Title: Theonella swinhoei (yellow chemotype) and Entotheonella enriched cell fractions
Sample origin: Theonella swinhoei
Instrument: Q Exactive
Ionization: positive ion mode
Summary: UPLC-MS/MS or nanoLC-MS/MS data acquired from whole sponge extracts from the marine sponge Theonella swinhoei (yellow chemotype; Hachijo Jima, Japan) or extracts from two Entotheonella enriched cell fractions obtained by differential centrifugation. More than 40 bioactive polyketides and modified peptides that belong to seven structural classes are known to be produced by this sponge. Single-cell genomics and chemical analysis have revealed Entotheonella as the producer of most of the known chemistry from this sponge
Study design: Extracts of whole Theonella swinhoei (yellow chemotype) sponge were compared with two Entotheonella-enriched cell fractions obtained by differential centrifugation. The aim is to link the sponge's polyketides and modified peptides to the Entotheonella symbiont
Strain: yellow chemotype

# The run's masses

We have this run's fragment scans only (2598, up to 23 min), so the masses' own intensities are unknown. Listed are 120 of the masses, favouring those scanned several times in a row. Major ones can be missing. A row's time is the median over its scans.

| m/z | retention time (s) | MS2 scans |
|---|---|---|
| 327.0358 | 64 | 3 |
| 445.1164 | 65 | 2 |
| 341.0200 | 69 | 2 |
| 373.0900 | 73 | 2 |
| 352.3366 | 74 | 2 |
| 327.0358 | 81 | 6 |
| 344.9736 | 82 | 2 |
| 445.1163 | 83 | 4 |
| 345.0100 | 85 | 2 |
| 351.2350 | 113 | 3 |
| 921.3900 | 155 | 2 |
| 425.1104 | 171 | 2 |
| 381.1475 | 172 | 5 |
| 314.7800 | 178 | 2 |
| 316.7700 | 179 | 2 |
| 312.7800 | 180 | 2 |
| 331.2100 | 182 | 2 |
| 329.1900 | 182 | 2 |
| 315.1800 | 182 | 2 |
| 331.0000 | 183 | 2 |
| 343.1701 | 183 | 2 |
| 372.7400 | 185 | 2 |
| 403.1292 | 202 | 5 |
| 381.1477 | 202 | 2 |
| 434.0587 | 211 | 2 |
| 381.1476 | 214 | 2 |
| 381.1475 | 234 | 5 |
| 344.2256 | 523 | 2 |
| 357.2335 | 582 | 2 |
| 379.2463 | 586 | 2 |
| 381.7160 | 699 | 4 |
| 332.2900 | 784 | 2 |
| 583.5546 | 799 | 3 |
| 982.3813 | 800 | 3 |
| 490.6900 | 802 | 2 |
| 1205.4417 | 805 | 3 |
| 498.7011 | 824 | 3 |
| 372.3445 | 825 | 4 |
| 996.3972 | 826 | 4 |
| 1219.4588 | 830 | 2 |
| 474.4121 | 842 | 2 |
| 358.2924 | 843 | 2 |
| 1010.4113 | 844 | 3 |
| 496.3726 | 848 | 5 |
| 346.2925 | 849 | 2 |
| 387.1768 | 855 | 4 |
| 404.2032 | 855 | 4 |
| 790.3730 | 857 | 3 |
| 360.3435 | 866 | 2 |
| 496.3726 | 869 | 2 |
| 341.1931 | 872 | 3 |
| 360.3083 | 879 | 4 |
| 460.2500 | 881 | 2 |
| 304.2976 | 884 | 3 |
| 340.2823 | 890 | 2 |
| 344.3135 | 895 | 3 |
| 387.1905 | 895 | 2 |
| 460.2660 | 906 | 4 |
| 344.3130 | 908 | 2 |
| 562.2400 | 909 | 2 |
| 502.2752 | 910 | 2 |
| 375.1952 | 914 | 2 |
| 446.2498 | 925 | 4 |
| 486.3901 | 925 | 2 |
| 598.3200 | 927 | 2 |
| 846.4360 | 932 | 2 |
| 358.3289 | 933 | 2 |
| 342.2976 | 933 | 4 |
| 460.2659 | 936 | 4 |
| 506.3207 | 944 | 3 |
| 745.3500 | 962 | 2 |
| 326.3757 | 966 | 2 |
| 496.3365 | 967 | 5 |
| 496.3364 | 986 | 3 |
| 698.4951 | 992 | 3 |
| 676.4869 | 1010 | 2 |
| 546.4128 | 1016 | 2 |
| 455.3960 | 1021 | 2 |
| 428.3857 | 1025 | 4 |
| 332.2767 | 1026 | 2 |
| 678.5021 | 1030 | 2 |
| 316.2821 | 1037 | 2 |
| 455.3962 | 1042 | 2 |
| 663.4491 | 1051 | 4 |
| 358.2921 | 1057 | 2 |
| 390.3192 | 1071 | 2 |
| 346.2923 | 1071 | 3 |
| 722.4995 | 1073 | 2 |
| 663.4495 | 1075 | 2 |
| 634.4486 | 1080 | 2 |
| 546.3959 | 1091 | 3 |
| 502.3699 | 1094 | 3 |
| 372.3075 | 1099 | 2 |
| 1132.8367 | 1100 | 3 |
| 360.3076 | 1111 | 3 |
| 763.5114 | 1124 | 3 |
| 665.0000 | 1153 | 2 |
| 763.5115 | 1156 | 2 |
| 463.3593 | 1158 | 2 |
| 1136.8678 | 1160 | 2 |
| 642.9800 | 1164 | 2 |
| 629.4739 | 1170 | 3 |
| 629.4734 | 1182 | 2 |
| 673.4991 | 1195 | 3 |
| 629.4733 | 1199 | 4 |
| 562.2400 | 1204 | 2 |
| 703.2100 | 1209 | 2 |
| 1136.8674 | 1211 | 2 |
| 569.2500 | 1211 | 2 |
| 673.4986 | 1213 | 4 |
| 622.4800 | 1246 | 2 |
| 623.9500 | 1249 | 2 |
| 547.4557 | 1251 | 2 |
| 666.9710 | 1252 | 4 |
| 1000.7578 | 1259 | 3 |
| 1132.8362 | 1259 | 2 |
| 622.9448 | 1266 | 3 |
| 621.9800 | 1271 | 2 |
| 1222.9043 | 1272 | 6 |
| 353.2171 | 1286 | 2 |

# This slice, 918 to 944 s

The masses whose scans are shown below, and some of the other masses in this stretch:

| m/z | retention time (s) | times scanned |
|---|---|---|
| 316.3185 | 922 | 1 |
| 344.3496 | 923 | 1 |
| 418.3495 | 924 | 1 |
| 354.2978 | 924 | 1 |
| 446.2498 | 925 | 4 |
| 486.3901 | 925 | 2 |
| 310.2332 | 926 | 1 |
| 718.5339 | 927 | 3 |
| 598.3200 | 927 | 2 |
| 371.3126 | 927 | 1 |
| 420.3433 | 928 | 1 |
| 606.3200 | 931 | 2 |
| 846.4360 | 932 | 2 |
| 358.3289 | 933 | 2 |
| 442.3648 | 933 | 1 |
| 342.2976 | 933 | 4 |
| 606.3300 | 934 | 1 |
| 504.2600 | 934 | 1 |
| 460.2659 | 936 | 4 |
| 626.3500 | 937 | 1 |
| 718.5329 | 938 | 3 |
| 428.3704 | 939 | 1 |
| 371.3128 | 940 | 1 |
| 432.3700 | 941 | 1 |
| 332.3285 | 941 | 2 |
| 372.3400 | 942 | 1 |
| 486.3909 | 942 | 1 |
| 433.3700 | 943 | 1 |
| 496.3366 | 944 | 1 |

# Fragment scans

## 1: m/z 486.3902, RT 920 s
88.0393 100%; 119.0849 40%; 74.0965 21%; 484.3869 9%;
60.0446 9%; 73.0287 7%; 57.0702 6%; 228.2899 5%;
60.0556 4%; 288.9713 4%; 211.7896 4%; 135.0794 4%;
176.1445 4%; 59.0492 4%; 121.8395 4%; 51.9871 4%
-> Tentative formulas, best first: C31H52NO3+, score 0.85. Assuming C31H52NO3+: assigned product ions: 135.0794 C9H11O+, 119.0849 C9H11+, 88.0393 C3H6NO2+, 74.0965 C4H12N+, 73.0287 C3H5O2+, 60.0446 C2H6NO+, 57.0702 C4H9+.

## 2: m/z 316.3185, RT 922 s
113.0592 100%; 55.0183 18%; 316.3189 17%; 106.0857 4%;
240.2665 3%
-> Formula only (level 4): ion C19H42NO2+; adduct uncertain.
Fragment ions: 55.0183 C3H3O+; 316.3189 precursor

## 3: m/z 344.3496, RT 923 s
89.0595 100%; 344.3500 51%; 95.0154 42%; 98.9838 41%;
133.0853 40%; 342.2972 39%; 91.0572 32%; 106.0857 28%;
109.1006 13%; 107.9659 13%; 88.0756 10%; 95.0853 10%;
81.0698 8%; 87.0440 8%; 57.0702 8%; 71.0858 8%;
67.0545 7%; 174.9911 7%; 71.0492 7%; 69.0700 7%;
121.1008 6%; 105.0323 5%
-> Fragments with one fitting formula: 133.0853 C6H13O3+, 121.1008 C9H13+, 109.1006 C8H13+, 106.0857 C4H12NO2+, 95.0853 C7H11+, 89.0595 C4H9O2+, 88.0756 C4H10NO+, 87.0440 C4H7O2+, 81.0698 C6H9+, 71.0858 C5H11+, 71.0492 C4H7O+, 69.0700 C5H9+, 67.0545 C5H7+, 57.0702 C4H9+. Possible markers: 133.0853 (polyethylene glycol unit), 89.0595 (polyethylene glycol unit).

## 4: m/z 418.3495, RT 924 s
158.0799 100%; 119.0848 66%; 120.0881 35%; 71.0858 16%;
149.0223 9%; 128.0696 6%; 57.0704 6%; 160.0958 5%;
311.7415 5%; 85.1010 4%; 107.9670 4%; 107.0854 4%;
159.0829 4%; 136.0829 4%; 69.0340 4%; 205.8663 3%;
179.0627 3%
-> Fragments with one fitting formula: 160.0958 C7H14NO3+, 119.0848 C9H11+, 71.0858 C5H11+.

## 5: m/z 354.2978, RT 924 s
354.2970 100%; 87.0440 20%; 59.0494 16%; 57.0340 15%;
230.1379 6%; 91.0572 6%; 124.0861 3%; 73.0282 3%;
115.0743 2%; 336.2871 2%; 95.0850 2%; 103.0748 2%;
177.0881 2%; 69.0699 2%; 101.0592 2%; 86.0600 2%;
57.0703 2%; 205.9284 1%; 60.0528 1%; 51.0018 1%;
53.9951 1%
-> Composition C21H40NO3+; not identified further. Estimated probability 0.98.
Fragment ions: 57.0340 C3H5O+; 57.0703 C4H9+; 59.0494 C3H7O+; 69.0699 C5H9+; 73.0282 C3H5O2+; 86.0600 C4H8NO+; 87.0440 C4H7O2+; 95.0850 C7H11+; 101.0592 C5H9O2+; 103.0748 C5H11O2+; 115.0743 C6H11O2+; 336.2871 C21H38NO2+ loss of H2O; 354.2970 precursor

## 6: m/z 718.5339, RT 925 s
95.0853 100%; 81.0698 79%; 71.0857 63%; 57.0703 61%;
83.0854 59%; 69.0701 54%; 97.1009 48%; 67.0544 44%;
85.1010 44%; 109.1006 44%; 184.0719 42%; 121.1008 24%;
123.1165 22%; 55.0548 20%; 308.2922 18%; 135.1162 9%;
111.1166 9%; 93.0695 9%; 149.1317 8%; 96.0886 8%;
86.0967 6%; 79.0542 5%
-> [M+H]+ of PE 34:1, C39H76NO8P. Estimated probability 0.96.
Fragment ions: 55.0548 C4H7+; 57.0703 C4H9+; 67.0544 C5H7+; 69.0701 C5H9+; 71.0857 C5H11+; 79.0542 C6H7+; 81.0698 C6H9+; 83.0854 C6H11+; 85.1010 C6H13+; 86.0967 C5H12N+; 93.0695 C7H9+; 95.0853 C7H11+; 97.1009 C7H13+; 109.1006 C8H13+; 111.1166 C8H15+; 121.1008 C9H13+; 123.1165 C9H15+; 135.1162 C10H15+; 149.1317 C11H17+; 184.0719 C5H15NO4P+; 308.2922 C20H38NO+

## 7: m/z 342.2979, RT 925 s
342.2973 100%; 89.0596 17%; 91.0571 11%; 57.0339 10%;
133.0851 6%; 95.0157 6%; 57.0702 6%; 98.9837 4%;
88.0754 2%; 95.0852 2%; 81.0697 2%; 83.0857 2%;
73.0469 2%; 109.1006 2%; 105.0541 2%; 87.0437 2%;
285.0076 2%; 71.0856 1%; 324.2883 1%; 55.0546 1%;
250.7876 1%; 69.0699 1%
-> Composition C20H40NO3+; not identified further. Estimated probability 0.95.
Fragment ions: 55.0546 C4H7+; 57.0339 C3H5O+; 57.0702 C4H9+; 69.0699 C5H9+; 71.0856 C5H11+; 81.0697 C6H9+; 83.0857 C6H11+; 87.0437 C4H7O2+; 88.0754 C4H10NO+; 95.0852 C7H11+; 105.0541 C4H9O3+; 109.1006 C8H13+; 324.2883 C20H38NO2+ loss of H2O; 342.2973 precursor

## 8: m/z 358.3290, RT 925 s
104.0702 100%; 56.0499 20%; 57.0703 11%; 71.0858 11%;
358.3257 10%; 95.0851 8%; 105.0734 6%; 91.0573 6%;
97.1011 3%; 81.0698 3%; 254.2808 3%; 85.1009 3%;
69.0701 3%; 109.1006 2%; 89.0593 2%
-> Composition C21H44NO3+; not identified further. Estimated probability 0.97.
Fragment ions: 56.0499 C3H6N+; 57.0703 C4H9+; 71.0858 C5H11+; 95.0851 C7H11+; 104.0702 C4H10NO2+; 358.3257 precursor

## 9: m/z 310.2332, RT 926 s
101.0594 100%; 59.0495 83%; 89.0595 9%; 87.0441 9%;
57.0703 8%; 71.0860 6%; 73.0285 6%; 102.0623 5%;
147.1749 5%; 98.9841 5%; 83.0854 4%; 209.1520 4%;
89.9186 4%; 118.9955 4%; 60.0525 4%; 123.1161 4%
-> Fragments with one fitting formula: 101.0594 C5H9O2+, 89.0595 C4H9O2+, 87.0441 C4H7O2+, 73.0285 C3H5O2+, 59.0495 C3H7O+, 57.0703 C4H9+.

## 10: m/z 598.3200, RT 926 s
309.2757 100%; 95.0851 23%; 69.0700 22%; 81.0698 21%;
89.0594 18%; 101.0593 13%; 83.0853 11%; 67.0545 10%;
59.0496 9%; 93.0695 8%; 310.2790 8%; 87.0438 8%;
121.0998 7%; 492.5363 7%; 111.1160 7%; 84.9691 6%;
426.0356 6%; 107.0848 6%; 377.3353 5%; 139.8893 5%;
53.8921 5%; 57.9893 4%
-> Fragments with one fitting formula: 121.0998 C9H13+, 111.1160 C8H15+, 107.0848 C8H11+, 101.0593 C5H9O2+, 95.0851 C7H11+, 93.0695 C7H9+, 89.0594 C4H9O2+, 87.0438 C4H7O2+, 83.0853 C6H11+, 81.0698 C6H9+, 69.0700 C5H9+, 67.0545 C5H7+, 59.0496 C3H7O+. Possible markers: 89.0594 (polyethylene glycol unit). Tentative formulas, best first: C30H48NO11+, score 0.17; C27H52NO11S+, score 0.09.

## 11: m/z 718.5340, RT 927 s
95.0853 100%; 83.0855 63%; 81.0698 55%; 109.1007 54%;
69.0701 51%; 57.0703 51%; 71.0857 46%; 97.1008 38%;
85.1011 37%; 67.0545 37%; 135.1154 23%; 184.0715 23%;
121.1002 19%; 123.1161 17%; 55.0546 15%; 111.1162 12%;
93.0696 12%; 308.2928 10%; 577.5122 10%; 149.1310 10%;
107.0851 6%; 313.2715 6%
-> Composition C39H77NO8P+; not identified further. Estimated probability 1.00. Likely class: Glycerophospholipids.
Fragment ions: 55.0546 C4H7+; 57.0703 C4H9+; 67.0545 C5H7+; 69.0701 C5H9+; 71.0857 C5H11+; 81.0698 C6H9+; 83.0855 C6H11+; 85.1011 C6H13+; 93.0696 C7H9+; 95.0853 C7H11+; 97.1008 C7H13+; 107.0851 C8H11+; 109.1007 C8H13+; 111.1162 C8H15+; 121.1002 C9H13+; 123.1161 C9H15+; 135.1154 C10H15+; 149.1310 C11H17+; 184.0715 C5H15NO4P+; 308.2928 C20H38NO+; 313.2715 C19H37O3+

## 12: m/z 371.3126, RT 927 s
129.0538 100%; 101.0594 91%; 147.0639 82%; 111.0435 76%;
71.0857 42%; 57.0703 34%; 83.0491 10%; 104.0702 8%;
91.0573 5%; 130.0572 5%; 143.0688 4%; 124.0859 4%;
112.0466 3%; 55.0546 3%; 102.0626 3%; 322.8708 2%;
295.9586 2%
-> Di(2-ethylhexyl) adipate, C22H42O4, [M+H]+, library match (level 2). SMILES CCCCC(CC)COC(=O)CCCCC(=O)OCC(CC)CCCC. Compound class: Lipids and lipid-like molecules > Fatty Acyls.
Fragment ions: 55.0546 C4H7+; 57.0703 C4H9+ from *CCCC; 71.0857 C5H11+; 83.0491 C5H7O+; 101.0594 C5H9O2+; 111.0435 C6H7O2+; 129.0538 C6H9O3+; 147.0639 C6H11O4+

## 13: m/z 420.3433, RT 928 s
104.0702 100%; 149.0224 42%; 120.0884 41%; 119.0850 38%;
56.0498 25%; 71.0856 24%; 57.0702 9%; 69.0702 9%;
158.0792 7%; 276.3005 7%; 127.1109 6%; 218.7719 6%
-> Tentative composition C26H46NO3+. Estimated probability 0.68.
Ranked candidates for C26H46NO3 [M]+: CC12CCC(C1)C(C)(C)C2OC(=O)C[N+](C)(C)CCOC1CC2CCC1(C)C2(C)C: 0.11; not listed: 0.89
Fragment ions: 56.0498 C3H6N+; 57.0702 C4H9+; 69.0702 C5H9+; 71.0856 C5H11+; 104.0702 C4H10NO2+; 119.0850 C9H11+; 127.1109 C8H15O+; 149.0224 C8H5O3+

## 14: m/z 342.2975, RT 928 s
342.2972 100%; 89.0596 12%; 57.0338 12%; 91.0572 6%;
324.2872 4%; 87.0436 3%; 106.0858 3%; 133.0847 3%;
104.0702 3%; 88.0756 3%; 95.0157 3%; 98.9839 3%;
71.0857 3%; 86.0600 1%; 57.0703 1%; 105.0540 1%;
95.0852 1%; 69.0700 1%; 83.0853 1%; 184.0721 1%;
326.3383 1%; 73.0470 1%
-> Composition C20H40NO3+; not identified further. Estimated probability 0.95.
Fragment ions: 57.0338 C3H5O+; 57.0703 C4H9+; 69.0700 C5H9+; 71.0857 C5H11+; 83.0853 C6H11+; 86.0600 C4H8NO+; 87.0436 C4H7O2+; 88.0756 C4H10NO+; 95.0852 C7H11+; 104.0702 C4H10NO2+; 105.0540 C4H9O3+; 106.0858 C4H12NO2+; 324.2872 C20H38NO2+ loss of H2O; 342.2972 precursor

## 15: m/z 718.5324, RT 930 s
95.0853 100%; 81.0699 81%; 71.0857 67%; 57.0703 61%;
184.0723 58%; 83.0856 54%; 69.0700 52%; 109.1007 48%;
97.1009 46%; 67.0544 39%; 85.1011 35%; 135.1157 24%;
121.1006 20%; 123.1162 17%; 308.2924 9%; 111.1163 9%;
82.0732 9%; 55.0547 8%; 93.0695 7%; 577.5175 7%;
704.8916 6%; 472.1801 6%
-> Composition C39H77NO8P+; not identified further. Estimated probability 0.99. Likely class: Glycerophospholipids.
Fragment ions: 55.0547 C4H7+; 57.0703 C4H9+; 67.0544 C5H7+; 69.0700 C5H9+; 71.0857 C5H11+; 81.0699 C6H9+; 83.0856 C6H11+; 85.1011 C6H13+; 93.0695 C7H9+; 95.0853 C7H11+; 97.1009 C7H13+; 109.1007 C8H13+; 111.1163 C8H15+; 121.1006 C9H13+; 123.1162 C9H15+; 135.1157 C10H15+; 184.0723 C5H15NO4P+; 308.2924 C20H38NO+; 577.5175 C37H69O4+

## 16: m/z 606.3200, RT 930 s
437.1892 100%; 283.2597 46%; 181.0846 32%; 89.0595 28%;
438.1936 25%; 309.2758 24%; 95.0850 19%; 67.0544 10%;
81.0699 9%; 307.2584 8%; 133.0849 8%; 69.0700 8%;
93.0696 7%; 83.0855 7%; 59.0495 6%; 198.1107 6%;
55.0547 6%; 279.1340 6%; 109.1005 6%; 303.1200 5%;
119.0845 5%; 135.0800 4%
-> Fragments with one fitting formula: 119.0845 C9H11+, 109.1005 C8H13+, 95.0850 C7H11+, 93.0696 C7H9+, 89.0595 C4H9O2+, 83.0855 C6H11+, 81.0699 C6H9+, 69.0700 C5H9+, 67.0544 C5H7+, 59.0495 C3H7O+. Possible markers: 89.0595 (polyethylene glycol unit).

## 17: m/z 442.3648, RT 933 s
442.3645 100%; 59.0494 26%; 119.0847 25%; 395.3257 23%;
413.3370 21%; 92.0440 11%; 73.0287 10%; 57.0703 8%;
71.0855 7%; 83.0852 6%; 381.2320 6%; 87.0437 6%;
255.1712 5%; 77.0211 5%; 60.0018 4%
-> Fragments with one fitting formula: 119.0847 C9H11+, 87.0437 C4H7O2+, 83.0852 C6H11+, 73.0287 C3H5O2+, 71.0855 C5H11+, 59.0494 C3H7O+, 57.0703 C4H9+.

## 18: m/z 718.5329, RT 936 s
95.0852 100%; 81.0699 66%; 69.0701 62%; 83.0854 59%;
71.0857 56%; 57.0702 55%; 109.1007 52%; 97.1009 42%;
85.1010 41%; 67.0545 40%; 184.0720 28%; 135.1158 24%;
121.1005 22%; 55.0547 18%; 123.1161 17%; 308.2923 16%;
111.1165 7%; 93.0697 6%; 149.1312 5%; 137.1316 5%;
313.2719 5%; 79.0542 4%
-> [M+H]+ of PE 34:1, C39H76NO8P. Estimated probability 0.96.
Fragment ions: 55.0547 C4H7+; 57.0702 C4H9+; 67.0545 C5H7+; 69.0701 C5H9+; 71.0857 C5H11+; 79.0542 C6H7+; 81.0699 C6H9+; 83.0854 C6H11+; 85.1010 C6H13+; 93.0697 C7H9+; 95.0852 C7H11+; 97.1009 C7H13+; 109.1007 C8H13+; 111.1165 C8H15+; 121.1005 C9H13+; 123.1161 C9H15+; 135.1158 C10H15+; 137.1316 C10H17+; 149.1312 C11H17+; 184.0720 C5H15NO4P+; 308.2923 C20H38NO+; 313.2719 C19H37O3+

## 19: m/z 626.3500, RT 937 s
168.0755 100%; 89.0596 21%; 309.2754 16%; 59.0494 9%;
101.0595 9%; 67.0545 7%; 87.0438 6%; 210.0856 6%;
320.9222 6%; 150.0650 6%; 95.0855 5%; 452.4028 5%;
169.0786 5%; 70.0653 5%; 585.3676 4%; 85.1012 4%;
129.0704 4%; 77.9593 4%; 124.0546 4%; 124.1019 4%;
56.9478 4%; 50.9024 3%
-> Fragments with one fitting formula: 168.0755 C7H10N3O2+, 101.0595 C5H9O2+, 95.0855 C7H11+, 89.0596 C4H9O2+, 87.0438 C4H7O2+, 67.0545 C5H7+, 59.0494 C3H7O+. Possible markers: 89.0596 (polyethylene glycol unit).

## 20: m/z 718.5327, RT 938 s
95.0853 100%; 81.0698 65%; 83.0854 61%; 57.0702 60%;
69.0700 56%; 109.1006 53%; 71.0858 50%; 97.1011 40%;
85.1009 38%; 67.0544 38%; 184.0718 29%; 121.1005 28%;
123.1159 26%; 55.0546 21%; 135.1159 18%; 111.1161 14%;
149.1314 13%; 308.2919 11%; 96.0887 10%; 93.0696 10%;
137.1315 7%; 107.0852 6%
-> Composition C39H77NO8P+; not identified further. Estimated probability 0.99. Likely class: Glycerophospholipids.
Fragment ions: 55.0546 C4H7+; 57.0702 C4H9+; 67.0544 C5H7+; 69.0700 C5H9+; 71.0858 C5H11+; 81.0698 C6H9+; 83.0854 C6H11+; 85.1009 C6H13+; 93.0696 C7H9+; 95.0853 C7H11+; 97.1011 C7H13+; 107.0852 C8H11+; 109.1006 C8H13+; 111.1161 C8H15+; 121.1005 C9H13+; 123.1159 C9H15+; 135.1159 C10H15+; 137.1315 C10H17+; 149.1314 C11H17+; 184.0718 C5H15NO4P+; 308.2919 C20H38NO+

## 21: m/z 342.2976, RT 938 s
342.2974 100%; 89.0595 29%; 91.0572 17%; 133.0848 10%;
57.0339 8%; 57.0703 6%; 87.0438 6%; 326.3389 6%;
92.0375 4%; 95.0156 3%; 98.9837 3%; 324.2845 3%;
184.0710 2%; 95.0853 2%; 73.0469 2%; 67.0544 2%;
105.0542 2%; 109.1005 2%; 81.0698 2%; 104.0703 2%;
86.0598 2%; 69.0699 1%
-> Composition C20H40NO3+; not identified further. Estimated probability 0.95.
Fragment ions: 57.0339 C3H5O+; 57.0703 C4H9+; 67.0544 C5H7+; 69.0699 C5H9+; 81.0698 C6H9+; 86.0598 C4H8NO+; 87.0438 C4H7O2+; 95.0853 C7H11+; 104.0703 C4H10NO2+; 105.0542 C4H9O3+; 109.1005 C8H13+; 342.2974 precursor

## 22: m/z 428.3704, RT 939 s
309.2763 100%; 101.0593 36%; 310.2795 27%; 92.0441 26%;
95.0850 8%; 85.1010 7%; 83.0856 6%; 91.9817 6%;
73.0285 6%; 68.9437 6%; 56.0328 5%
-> Composition C25H50NO4+; not identified further. Estimated probability 0.99.
Ranked candidates for C25H50NO4 [M]+: CCCCCCCCC=CCCCCCCCC(=O)OCC[N+](C)(CCO)CCO: 0.24; CCCCCCCCCCCCCCCC(CC(=O)OCC[N+](C)(C)C)OC(C)=O (in silico): 0.05; not listed: 0.71
Fragment ions: 73.0285 C3H5O2+; 83.0856 C6H11+; 85.1010 C6H13+; 95.0850 C7H11+; 101.0593 C5H9O2+; 309.2763 C20H37O2+

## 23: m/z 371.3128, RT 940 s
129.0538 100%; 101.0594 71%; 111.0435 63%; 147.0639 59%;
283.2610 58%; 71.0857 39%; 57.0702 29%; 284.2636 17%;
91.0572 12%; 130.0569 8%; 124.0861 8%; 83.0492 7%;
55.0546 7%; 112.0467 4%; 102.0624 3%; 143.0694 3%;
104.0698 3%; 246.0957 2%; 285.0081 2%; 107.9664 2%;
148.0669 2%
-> Formula C22H42O4, ion [M+H]+. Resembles Di(2-ethylhexyl) adipate (C(C)C(CCCC)COC(=O)CCCCC(=O)OCC(CC)CCCC) but not peak for peak; possibly an isomer. Belongs to Lipids and lipid-like molecules > Fatty Acyls.
Fragment ions: 55.0546 C4H7+; 57.0702 C4H9+; 71.0857 C5H11+; 83.0492 C5H7O+; 101.0594 C5H9O2+; 111.0435 C6H7O2+; 129.0538 C6H9O3+; 147.0639 C6H11O4+

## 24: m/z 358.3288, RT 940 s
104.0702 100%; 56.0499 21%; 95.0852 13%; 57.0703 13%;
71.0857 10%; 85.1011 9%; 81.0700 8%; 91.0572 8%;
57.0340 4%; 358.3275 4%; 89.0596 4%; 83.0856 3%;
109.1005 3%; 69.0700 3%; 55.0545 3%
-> Composition C21H44NO3+; not identified further. Estimated probability 0.97.
Fragment ions: 56.0499 C3H6N+; 57.0340 C3H5O+; 57.0703 C4H9+; 71.0857 C5H11+; 81.0700 C6H9+; 85.1011 C6H13+; 95.0852 C7H11+; 104.0702 C4H10NO2+; 358.3275 precursor

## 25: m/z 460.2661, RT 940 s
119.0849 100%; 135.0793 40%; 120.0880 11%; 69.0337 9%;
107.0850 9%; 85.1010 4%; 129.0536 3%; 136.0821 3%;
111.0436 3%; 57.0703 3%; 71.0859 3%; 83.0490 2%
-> Fragments with one fitting formula: 119.0849 C9H11+, 107.0850 C8H11+, 69.0337 C4H5O+. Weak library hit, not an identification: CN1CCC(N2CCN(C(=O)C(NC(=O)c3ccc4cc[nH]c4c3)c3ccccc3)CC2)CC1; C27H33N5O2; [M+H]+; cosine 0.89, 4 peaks.

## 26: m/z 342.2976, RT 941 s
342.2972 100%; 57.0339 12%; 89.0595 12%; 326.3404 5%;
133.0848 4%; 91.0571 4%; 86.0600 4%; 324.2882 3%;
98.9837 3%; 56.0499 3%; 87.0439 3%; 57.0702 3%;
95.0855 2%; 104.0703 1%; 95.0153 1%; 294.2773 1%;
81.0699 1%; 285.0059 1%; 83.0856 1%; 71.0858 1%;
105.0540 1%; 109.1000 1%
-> Composition C20H40NO3+; not identified further. Estimated probability 0.95.
Fragment ions: 56.0499 C3H6N+; 57.0339 C3H5O+; 57.0702 C4H9+; 71.0858 C5H11+; 81.0699 C6H9+; 83.0856 C6H11+; 86.0600 C4H8NO+; 87.0439 C4H7O2+; 95.0855 C7H11+; 104.0703 C4H10NO2+; 105.0540 C4H9O3+; 109.1000 C8H13+; 294.2773 C19H36NO+ loss of CH4O2; 324.2882 C20H38NO2+ loss of H2O; 342.2972 precursor

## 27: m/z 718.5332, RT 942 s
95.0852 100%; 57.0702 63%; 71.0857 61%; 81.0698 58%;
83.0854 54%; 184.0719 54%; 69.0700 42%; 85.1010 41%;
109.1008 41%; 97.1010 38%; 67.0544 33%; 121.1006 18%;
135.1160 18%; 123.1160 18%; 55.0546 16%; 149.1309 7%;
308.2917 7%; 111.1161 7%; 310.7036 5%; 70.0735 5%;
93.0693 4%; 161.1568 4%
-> Level 3: PC 31:1 | C39H76NO8P | [M+H]+.
Fragment ions: 55.0546 C4H7+; 57.0702 C4H9+; 67.0544 C5H7+; 69.0700 C5H9+; 71.0857 C5H11+; 81.0698 C6H9+; 83.0854 C6H11+; 85.1010 C6H13+; 93.0693 C7H9+; 95.0852 C7H11+; 97.1010 C7H13+; 109.1008 C8H13+; 111.1161 C8H15+; 121.1006 C9H13+; 123.1160 C9H15+; 135.1160 C10H15+; 149.1309 C11H17+; 184.0719 C5H15NO4P+; 308.2917 C20H38NO+

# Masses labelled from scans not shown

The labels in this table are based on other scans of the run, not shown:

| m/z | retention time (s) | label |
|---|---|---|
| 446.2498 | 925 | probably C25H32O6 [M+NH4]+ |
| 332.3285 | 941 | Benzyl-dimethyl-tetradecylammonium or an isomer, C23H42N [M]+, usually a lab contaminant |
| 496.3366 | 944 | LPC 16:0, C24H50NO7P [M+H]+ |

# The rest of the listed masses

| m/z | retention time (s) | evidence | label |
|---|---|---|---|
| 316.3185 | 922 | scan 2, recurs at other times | C19H42NO2+ (perhaps background, or a peak's tail) |
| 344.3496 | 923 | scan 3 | unknown |
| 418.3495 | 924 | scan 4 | unknown |
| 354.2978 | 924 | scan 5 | C21H40NO3+ |
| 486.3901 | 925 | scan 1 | unknown |
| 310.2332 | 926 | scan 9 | unknown |
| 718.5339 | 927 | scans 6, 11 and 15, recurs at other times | PE 34:1, C39H76NO8P [M+H]+ (perhaps background, or a peak's tail) |
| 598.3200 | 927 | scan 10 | unknown |
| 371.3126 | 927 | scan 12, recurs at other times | putatively Di(2-ethylhexyl) adipate, C22H42O4 [M+H]+, usually a lab contaminant (perhaps background, or a peak's tail) |
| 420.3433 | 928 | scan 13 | tentatively C26H46NO3+ |
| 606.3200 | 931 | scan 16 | unknown |
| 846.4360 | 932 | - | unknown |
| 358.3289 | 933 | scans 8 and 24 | C21H44NO3+ |
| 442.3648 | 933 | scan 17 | unknown |
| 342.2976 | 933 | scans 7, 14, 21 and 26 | C20H40NO3+ |
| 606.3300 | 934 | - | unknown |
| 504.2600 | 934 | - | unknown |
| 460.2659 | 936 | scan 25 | unknown |
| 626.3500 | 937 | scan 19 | unknown |
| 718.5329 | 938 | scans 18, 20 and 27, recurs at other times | PE 34:1, C39H76NO8P [M+H]+ (perhaps background, or a peak's tail) |
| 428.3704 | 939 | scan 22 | C25H50NO4+ |
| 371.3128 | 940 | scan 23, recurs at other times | tentatively Di(2-ethylhexyl) adipate or an isomer, C22H42O4 [M+H]+, usually a lab contaminant (perhaps background, or a peak's tail) |
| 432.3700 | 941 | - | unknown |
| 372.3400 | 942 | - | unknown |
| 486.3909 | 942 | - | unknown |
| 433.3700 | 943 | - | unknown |